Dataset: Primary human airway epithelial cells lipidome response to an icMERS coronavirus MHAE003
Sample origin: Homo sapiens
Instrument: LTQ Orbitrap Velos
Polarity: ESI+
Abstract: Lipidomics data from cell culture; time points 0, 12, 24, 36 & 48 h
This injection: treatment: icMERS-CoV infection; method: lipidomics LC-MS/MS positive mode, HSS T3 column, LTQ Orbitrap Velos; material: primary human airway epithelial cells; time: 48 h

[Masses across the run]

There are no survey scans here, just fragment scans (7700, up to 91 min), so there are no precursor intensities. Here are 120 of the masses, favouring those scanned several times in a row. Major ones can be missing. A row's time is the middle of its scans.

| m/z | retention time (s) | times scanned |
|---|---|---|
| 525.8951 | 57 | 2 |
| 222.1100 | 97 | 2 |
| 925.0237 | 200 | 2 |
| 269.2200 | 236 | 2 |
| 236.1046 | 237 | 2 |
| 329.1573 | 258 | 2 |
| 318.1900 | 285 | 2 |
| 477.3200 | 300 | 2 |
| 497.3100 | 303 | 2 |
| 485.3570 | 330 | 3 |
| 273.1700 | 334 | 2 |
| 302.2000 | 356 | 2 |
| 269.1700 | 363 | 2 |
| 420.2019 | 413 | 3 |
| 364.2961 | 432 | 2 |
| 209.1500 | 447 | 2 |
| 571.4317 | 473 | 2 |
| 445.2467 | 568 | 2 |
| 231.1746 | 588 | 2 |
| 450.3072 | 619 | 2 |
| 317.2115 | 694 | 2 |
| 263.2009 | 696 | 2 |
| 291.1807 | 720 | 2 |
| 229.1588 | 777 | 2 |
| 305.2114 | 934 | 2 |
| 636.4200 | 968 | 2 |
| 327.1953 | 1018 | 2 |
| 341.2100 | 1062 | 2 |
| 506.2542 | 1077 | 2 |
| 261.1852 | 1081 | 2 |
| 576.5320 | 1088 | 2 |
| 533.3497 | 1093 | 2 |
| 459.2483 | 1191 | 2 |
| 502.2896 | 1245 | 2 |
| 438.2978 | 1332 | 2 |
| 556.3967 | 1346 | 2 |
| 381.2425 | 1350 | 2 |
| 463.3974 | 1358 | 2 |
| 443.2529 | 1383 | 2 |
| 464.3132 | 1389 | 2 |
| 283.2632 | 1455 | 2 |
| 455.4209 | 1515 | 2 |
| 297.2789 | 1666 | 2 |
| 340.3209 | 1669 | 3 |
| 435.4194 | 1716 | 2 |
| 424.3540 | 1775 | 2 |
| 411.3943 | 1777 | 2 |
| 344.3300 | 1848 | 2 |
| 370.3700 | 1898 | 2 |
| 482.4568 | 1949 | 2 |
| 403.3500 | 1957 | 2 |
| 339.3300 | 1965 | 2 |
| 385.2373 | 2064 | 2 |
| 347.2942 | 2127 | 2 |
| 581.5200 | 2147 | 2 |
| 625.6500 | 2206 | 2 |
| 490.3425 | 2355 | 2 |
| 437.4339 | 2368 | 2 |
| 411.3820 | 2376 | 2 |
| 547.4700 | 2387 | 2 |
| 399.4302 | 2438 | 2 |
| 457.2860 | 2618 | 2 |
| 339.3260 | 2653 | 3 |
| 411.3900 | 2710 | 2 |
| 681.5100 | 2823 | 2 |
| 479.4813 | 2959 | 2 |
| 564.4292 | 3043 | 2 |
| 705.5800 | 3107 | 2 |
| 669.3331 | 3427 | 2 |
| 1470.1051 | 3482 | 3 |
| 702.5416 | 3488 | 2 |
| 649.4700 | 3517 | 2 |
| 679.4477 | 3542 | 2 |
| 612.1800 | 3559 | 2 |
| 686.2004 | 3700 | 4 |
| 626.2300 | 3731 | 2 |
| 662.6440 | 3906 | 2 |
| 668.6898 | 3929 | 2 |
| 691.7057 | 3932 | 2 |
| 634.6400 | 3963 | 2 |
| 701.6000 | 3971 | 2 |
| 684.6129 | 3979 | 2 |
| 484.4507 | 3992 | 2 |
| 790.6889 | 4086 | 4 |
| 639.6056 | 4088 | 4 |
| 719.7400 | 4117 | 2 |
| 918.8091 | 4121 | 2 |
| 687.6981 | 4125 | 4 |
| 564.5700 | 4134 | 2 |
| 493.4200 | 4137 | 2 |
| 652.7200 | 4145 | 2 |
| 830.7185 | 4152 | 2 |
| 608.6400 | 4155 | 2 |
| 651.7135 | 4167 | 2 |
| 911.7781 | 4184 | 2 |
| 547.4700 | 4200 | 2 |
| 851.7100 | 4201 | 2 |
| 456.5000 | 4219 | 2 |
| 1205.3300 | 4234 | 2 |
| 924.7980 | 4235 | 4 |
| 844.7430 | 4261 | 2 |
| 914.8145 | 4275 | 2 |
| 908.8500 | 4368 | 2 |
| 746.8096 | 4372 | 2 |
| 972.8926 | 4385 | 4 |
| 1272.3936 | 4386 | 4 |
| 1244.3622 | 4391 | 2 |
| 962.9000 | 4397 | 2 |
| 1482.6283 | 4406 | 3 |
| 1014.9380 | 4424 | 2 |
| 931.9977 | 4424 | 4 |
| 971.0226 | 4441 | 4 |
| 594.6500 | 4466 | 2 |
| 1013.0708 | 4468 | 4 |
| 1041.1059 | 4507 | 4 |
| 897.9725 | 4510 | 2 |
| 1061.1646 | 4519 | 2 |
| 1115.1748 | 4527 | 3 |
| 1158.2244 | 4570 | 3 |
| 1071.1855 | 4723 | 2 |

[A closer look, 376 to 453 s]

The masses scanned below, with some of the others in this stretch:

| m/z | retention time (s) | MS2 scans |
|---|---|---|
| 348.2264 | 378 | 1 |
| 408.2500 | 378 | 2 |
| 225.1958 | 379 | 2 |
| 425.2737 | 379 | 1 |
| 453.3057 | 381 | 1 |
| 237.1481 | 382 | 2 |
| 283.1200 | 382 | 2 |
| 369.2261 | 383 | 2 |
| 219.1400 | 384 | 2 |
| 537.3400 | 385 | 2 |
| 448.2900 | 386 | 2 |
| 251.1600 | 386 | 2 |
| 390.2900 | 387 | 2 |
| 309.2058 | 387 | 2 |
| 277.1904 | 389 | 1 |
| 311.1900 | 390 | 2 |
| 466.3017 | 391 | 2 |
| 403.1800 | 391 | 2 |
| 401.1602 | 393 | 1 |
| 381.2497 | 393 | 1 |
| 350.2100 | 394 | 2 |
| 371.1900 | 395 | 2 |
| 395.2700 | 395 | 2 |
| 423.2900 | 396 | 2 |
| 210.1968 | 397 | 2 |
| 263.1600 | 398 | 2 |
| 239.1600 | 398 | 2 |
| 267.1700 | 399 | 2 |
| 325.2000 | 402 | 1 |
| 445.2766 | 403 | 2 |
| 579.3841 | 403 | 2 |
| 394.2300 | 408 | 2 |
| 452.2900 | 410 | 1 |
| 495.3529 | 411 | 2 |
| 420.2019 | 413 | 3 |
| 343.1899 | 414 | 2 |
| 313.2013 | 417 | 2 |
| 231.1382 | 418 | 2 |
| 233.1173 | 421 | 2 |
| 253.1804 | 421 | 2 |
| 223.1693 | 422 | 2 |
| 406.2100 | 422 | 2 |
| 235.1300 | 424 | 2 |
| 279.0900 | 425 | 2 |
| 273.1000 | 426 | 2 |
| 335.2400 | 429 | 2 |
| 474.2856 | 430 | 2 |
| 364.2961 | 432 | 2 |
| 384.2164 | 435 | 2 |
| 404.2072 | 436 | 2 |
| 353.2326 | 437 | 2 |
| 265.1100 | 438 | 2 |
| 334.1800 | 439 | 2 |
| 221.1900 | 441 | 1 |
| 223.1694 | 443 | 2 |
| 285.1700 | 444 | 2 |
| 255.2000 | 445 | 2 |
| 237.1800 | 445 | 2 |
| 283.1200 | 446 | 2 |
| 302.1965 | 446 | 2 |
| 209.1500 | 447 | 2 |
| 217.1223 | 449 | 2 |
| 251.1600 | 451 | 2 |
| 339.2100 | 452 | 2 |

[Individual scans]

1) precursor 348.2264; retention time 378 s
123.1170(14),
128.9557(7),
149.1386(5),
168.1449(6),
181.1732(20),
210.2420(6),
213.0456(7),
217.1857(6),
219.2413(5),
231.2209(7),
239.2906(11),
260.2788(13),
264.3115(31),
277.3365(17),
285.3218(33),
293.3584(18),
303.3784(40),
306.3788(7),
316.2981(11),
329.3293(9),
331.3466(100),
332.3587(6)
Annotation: Best ion formula, uncertain: C19H30N3O3+. A better scan would help confirm this.

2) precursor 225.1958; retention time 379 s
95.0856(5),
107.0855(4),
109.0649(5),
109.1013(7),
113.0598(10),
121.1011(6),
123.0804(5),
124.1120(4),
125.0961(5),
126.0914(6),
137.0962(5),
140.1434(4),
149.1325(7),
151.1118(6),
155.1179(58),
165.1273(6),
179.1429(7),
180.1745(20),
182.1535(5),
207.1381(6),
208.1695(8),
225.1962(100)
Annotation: Likely formula C13H24N2O ([M+H]+, ion C13H25N2O+). Estimated probability 0.80.
Fragment ions: m/z 95.0856 C7H11+ (C6H14N2O lost); m/z 107.0855 C8H11+ (C5H14N2O lost); m/z 109.0649 C7H9O+ (C6H16N2 lost); m/z 109.1013 C8H13+ (C5H12N2O lost); m/z 121.1011 C9H13+ (C4H12N2O lost); m/z 123.0804 C8H11O+ (C5H14N2 lost); m/z 124.1120 C8H14N+ (C5H11NO lost); m/z 125.0961 C8H13O+ (C5H12N2 lost); m/z 126.0914 C7H12NO+ (C6H13N lost); m/z 137.0962 C9H13O+ (C4H12N2 lost); m/z 140.1434 C9H18N+ (C4H7NO lost); m/z 149.1325 C11H17+ (C2H8N2O lost); m/z 151.1118 C10H15O+ (C3H10N2 lost); m/z 155.1179 C8H15N2O+ (C5H10 lost); m/z 165.1273 C11H17O+ (C2H8N2 lost); m/z 179.1429 C12H19O+ (CH6N2 lost); m/z 180.1745 C12H22N+ (CH3NO lost); m/z 182.1535 C11H20NO+ (C2H5N lost); m/z 208.1695 C13H22NO+ (NH3 lost); m/z 225.1962 C13H25N2O+ precursor

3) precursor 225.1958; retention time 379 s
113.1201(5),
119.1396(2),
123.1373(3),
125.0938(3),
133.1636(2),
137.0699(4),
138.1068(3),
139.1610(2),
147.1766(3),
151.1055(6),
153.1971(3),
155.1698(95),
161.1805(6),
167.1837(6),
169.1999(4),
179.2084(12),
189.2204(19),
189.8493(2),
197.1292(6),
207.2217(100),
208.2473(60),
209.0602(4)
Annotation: Ion formula C13H25N2O+; adduct and structure open. A better scan would help confirm this. Some main peaks are unassigned, so the spectrum may be mixed.

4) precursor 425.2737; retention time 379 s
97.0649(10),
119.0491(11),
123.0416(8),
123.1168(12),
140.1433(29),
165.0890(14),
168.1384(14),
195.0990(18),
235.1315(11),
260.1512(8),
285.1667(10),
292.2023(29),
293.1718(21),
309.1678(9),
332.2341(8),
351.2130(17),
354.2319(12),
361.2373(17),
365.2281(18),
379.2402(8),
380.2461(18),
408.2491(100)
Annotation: Precursor loses NH3 to 408.2491. Small ions: 140.1433 C9H18N+, 123.1168 C9H15+. Tentative formulas, best first: C21H37N4O5+, score 0.49.

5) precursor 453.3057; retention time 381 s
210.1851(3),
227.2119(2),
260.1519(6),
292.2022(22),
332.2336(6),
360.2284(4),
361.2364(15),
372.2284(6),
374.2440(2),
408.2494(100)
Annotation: Precursor loses C2H7N to 408.2494. Tentative formulas, best first: C23H41N4O5+, score 0.14.

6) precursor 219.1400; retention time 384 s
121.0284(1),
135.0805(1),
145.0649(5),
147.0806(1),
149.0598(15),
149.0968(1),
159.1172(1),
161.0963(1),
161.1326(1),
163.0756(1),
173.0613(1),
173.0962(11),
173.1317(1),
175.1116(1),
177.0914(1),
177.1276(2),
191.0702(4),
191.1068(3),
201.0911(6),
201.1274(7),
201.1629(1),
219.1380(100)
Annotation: Likely formula C14H18O2 ([M+H]+, ion C14H19O2+). Estimated probability 0.82.
Fragment ions: m/z 121.0284 C7H5O2+ (C7H14 lost); m/z 135.0805 C9H11O+ (C5H8O lost); m/z 145.0649 C10H9O+ (C4H10O lost); m/z 147.0806 C10H11O+ (C4H8O lost); m/z 149.0598 C9H9O2+ (C5H10 lost); m/z 149.0968 C10H13O+ (C4H6O lost); m/z 159.1172 C12H15+ (C2H4O2 lost); m/z 161.0963 C11H13O+ (C3H6O lost); m/z 161.1326 C12H17+ (C2H2O2 lost); m/z 163.0756 C10H11O2+ (C4H8 lost); m/z 173.0962 C12H13O+ (C2H6O lost); m/z 175.1116 C12H15O+ (C2H4O lost); m/z 177.0914 C11H13O2+ (C3H6 lost); m/z 177.1276 C12H17O+ (C2H2O lost); m/z 191.1068 C12H15O2+ (C2H4 lost); m/z 201.1274 C14H17O+ (H2O lost); m/z 219.1380 C14H19O2+ precursor

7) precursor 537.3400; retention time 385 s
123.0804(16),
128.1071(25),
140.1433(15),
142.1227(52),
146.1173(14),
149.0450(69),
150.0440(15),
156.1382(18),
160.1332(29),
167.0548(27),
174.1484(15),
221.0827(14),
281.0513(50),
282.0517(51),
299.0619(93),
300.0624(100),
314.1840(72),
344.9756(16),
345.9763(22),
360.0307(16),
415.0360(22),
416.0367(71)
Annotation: Small ions: 140.1433 C9H18N+.

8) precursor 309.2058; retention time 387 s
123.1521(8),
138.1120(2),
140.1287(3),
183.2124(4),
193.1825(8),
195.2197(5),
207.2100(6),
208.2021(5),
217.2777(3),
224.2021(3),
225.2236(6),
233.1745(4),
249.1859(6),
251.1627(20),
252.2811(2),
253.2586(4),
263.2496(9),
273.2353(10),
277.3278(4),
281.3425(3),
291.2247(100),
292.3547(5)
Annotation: Ion formula C18H29O4+; adduct and structure open. A better scan would help confirm this. Some main peaks are unassigned, so the spectrum may be mixed.

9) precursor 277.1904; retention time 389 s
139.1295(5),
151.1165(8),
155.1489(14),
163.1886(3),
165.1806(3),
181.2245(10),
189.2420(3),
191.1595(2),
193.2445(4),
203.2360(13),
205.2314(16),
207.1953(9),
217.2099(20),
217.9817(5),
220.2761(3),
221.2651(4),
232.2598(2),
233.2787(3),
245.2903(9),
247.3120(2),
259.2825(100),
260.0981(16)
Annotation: Best ion formula, uncertain: C16H25N2O2+. A better scan would help confirm this. Some main peaks are unassigned, so the spectrum may be mixed.

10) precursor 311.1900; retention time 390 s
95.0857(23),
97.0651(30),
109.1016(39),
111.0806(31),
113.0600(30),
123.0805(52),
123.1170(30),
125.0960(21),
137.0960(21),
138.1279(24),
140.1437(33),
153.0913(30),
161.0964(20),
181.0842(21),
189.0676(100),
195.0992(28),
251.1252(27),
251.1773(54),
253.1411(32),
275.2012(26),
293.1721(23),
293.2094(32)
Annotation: Small ions: 140.1437 C9H18N+, 138.1279 C9H16N+, 123.1170 C9H15+, 109.1016 C8H13+, 95.0857 C7H11+.

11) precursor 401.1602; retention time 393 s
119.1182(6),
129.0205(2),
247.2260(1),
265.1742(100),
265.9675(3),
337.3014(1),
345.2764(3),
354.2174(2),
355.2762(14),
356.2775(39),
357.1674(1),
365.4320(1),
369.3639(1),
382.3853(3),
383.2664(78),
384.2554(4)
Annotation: Best ion formula, uncertain: C22H25O7+. A better scan would help confirm this. Some main peaks are unassigned, so the spectrum may be mixed.

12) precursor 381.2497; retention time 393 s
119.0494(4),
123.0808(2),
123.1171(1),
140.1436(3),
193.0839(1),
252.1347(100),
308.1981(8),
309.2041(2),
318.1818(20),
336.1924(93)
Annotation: Precursor loses C2H7N to 336.1924. Tentative formulas, best first: C19H33N4O4+, score 0.39.

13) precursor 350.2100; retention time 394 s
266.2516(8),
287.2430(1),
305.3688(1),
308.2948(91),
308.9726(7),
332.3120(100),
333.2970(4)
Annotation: Best ion formula, uncertain: C23H28NO2+. A better scan would help confirm this. Some main peaks are unassigned, so the spectrum may be mixed.

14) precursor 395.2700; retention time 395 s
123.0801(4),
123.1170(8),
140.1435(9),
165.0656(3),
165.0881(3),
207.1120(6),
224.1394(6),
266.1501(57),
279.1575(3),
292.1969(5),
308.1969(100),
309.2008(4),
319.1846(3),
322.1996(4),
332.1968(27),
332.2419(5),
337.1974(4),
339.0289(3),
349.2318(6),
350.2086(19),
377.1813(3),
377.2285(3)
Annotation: Small ions: 140.1435 C9H18N+, 123.1170 C9H15+.

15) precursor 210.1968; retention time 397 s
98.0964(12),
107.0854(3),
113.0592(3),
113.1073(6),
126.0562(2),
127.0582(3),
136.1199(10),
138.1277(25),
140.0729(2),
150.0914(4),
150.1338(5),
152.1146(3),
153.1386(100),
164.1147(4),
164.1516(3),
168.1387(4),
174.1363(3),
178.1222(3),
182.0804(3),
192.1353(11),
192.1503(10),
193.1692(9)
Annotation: Best ion formula, uncertain: C12H24N3+. This spectrum alone may not be enough to confirm it. Estimated probability 0.83.
Fragment ions: m/z 98.0964 C6H12N+ (C6H12N2 lost); m/z 113.1073 C6H13N2+ (C6H11N lost); m/z 138.1277 C9H16N+ (C3H8N2 lost); m/z 153.1386 C9H17N2+ (C3H7N lost); m/z 193.1692 C12H21N2+ (NH3 lost)

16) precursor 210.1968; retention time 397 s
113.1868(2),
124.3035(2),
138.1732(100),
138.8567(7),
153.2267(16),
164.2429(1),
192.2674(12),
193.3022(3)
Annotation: Ion formula C12H24N3+; adduct and structure open. A better scan would help confirm this. Some main peaks are unassigned, so the spectrum may be mixed.

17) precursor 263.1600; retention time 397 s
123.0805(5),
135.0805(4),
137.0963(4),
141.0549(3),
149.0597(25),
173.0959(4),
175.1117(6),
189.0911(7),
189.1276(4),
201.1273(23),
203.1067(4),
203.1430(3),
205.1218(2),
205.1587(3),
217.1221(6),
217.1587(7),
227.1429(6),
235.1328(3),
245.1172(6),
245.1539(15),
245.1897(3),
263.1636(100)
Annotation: Not annotated.

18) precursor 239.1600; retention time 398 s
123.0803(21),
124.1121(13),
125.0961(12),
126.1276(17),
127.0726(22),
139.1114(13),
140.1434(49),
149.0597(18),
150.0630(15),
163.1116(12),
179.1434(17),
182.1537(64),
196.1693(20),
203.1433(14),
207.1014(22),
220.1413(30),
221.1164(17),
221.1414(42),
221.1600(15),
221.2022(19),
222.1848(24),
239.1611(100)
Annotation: No confident match or formula.

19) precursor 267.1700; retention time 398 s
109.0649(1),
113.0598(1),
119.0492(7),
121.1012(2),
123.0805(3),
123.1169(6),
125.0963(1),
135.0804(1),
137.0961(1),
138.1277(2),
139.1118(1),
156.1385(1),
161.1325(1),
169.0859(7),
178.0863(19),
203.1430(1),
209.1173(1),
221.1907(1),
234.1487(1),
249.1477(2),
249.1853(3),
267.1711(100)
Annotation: Likely formula C14H22N2O3 ([M+H]+, ion C14H23N2O3+). Estimated probability 0.80.
Structure candidates for C14H22N2O3 [M+H]+, most likely first: CC1(C)CC(NC(=O)c2ccco2)CC(C)(C)N1O: 0.22; CC1(C)CC(N2CC(=O)C=CC2=O)CC(C)(C)N1O: 0.07; other: 0.71
Fragment ions: m/z 109.0649 C7H9O+ (C7H14N2O2 lost); m/z 113.0598 C6H9O2+ (C8H14N2O lost); m/z 119.0492 C8H7O+ (C6H16N2O2 lost); m/z 121.1012 C9H13+ (C5H10N2O3 lost); m/z 123.0805 C8H11O+ (C6H12N2O2 lost); m/z 123.1169 C9H15+ (C5H8N2O3 lost); m/z 125.0963 C8H13O+ (C6H10N2O2 lost); m/z 135.0804 C9H11O+ (C5H12N2O2 lost); m/z 137.0961 C9H13O+ (C5H10N2O2 lost); m/z 138.1277 C9H16N+ (C5H7NO3 lost); m/z 139.1118 C9H15O+ (C5H8N2O2 lost); m/z 156.1385 C9H18NO+ (C5H5NO2 lost); m/z 161.1325 C12H17+ (C2H6N2O3 lost); m/z 169.0859 C9H13O3+ (C5H10N2 lost); m/z 178.0863 C10H12NO2+ (C4H11NO lost); m/z 209.1173 C12H17O3+ (C2H6N2 lost); m/z 267.1711 C14H23N2O3+ precursor

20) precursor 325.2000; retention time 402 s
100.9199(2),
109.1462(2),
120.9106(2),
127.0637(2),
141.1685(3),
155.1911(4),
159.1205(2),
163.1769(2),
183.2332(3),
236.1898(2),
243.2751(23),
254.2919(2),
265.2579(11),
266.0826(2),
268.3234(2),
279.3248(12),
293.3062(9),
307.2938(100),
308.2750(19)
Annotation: Ion formula C18H29O5+; adduct and structure open. A better scan would help confirm this. Some main peaks are unassigned, so the spectrum may be mixed.

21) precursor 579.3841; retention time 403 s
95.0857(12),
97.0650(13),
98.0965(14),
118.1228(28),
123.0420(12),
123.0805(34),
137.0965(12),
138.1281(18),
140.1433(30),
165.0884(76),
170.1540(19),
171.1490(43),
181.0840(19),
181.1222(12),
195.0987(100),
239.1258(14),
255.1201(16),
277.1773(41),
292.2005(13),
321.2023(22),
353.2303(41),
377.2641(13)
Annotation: Small ions: 140.1433 C9H18N+, 138.1281 C9H16N+, 118.1228 C6H16NO+, 98.0965 C6H12N+, 95.0857 C7H11+.

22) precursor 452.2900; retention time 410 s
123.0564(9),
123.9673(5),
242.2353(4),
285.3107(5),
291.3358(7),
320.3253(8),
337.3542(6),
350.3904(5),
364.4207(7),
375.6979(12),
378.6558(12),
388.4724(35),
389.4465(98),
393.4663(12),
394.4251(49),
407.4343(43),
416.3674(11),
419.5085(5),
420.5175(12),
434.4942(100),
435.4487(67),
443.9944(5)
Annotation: Best ion formula, uncertain: C27H38N3O3+. A better scan would help confirm this. Some main peaks are unassigned, so the spectrum may be mixed.

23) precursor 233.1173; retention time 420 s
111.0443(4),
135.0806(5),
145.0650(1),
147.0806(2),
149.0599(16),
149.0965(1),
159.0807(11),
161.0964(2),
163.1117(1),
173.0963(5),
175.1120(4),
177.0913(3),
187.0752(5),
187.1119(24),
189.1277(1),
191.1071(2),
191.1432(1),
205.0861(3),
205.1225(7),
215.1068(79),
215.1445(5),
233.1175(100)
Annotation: Ion formula C14H17O3+; adduct and structure open. Estimated probability 0.99.
Fragment ions: m/z 111.0443 C6H7O2+ (C8H10O lost); m/z 135.0806 C9H11O+ (C5H6O2 lost); m/z 149.0599 C9H9O2+ (C5H8O lost); m/z 159.0807 C11H11O+ (C3H6O2 lost); m/z 173.0963 C12H13O+ (C2H4O2 lost); m/z 175.1120 C12H15O+ (C2H2O2 lost); m/z 177.0913 C11H13O2+ (C3H4O lost); m/z 187.0752 C12H11O2+ (C2H6O lost); m/z 187.1119 C13H15O+ (CH2O2 lost); m/z 205.0861 C12H13O3+ (C2H4 lost); m/z 205.1225 C13H17O2+ (CO lost); m/z 215.1068 C14H15O2+ (H2O lost); m/z 233.1175 C14H17O3+ precursor

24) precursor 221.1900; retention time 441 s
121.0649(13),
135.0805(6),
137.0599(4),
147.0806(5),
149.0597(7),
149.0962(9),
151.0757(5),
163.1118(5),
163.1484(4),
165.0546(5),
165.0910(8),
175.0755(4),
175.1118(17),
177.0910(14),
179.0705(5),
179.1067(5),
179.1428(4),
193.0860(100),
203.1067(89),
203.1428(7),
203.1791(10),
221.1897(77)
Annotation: Best ion formula, uncertain: C15H25O+.

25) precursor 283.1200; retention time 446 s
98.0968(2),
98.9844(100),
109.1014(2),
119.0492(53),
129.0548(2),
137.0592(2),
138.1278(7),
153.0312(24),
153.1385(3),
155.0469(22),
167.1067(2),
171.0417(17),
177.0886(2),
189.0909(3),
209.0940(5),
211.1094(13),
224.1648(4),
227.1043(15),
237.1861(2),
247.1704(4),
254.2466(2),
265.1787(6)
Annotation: Likely formula C14H18O6 ([M+H]+, ion C14H19O6+). Some main peaks are unassigned, so the spectrum may be mixed.

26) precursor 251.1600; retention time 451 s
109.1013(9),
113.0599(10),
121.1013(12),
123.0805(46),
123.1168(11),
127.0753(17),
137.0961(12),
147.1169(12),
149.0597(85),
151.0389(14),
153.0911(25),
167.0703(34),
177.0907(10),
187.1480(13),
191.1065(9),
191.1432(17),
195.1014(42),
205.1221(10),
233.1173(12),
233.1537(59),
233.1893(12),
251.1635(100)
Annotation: Small ions: 123.1168 C9H15+, 109.1013 C8H13+.

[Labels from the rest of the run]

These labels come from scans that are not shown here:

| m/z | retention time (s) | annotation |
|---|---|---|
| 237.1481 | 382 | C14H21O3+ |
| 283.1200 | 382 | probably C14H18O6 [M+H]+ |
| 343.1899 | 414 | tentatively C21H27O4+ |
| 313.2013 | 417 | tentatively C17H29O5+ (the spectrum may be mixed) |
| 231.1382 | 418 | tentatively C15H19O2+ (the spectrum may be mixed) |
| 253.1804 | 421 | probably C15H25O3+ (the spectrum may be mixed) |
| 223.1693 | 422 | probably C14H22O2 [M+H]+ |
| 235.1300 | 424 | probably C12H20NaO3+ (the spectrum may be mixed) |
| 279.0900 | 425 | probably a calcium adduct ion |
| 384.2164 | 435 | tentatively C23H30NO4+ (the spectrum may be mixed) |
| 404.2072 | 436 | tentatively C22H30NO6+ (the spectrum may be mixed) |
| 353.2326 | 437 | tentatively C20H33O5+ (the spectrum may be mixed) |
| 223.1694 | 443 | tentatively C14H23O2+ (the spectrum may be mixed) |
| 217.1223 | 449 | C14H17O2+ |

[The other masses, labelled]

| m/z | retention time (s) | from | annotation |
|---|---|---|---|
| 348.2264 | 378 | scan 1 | tentatively C19H30N3O3+ |
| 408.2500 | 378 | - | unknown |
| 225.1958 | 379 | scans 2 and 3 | probably C13H24N2O [M+H]+ |
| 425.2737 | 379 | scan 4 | unknown |
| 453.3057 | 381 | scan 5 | unknown |
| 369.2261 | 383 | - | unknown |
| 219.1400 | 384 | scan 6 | probably C14H18O2 [M+H]+ |
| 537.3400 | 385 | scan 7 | unknown |
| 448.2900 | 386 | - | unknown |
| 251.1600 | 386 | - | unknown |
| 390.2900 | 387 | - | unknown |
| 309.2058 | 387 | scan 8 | probably C18H29O4+ (the spectrum may be mixed) |
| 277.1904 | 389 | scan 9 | tentatively C16H25N2O2+ (the spectrum may be mixed) |
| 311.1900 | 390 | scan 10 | unknown |
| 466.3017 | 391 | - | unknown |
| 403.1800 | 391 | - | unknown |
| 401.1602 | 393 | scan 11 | tentatively C22H25O7+ (the spectrum may be mixed) |
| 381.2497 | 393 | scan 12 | unknown |
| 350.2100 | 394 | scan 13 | tentatively C23H28NO2+ (the spectrum may be mixed) |
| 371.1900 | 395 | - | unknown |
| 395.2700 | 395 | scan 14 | unknown |
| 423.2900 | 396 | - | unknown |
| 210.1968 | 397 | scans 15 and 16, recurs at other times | tentatively C12H24N3+ (perhaps background, or a peak's tail) |
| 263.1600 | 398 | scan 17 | unknown |
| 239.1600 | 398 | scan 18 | unknown |
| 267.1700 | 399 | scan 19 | probably C14H22N2O3 [M+H]+ |
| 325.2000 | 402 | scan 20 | probably C18H29O5+ (the spectrum may be mixed) |
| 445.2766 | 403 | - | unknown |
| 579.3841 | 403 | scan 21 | unknown |
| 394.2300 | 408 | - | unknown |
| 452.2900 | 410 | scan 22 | tentatively C27H38N3O3+ (the spectrum may be mixed) |
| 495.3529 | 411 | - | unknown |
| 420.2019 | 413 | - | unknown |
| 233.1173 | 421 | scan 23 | C14H17O3+ |
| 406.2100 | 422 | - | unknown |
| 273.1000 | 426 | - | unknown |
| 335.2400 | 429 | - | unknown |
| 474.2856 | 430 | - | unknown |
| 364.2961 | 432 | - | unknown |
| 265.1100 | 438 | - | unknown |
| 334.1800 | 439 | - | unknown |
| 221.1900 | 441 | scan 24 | tentatively C15H25O+ |
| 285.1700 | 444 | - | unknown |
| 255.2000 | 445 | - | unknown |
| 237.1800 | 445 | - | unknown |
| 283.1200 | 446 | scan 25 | probably C14H18O6 [M+H]+ (the spectrum may be mixed) |
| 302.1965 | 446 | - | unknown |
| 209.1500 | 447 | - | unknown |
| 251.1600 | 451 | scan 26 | unknown |
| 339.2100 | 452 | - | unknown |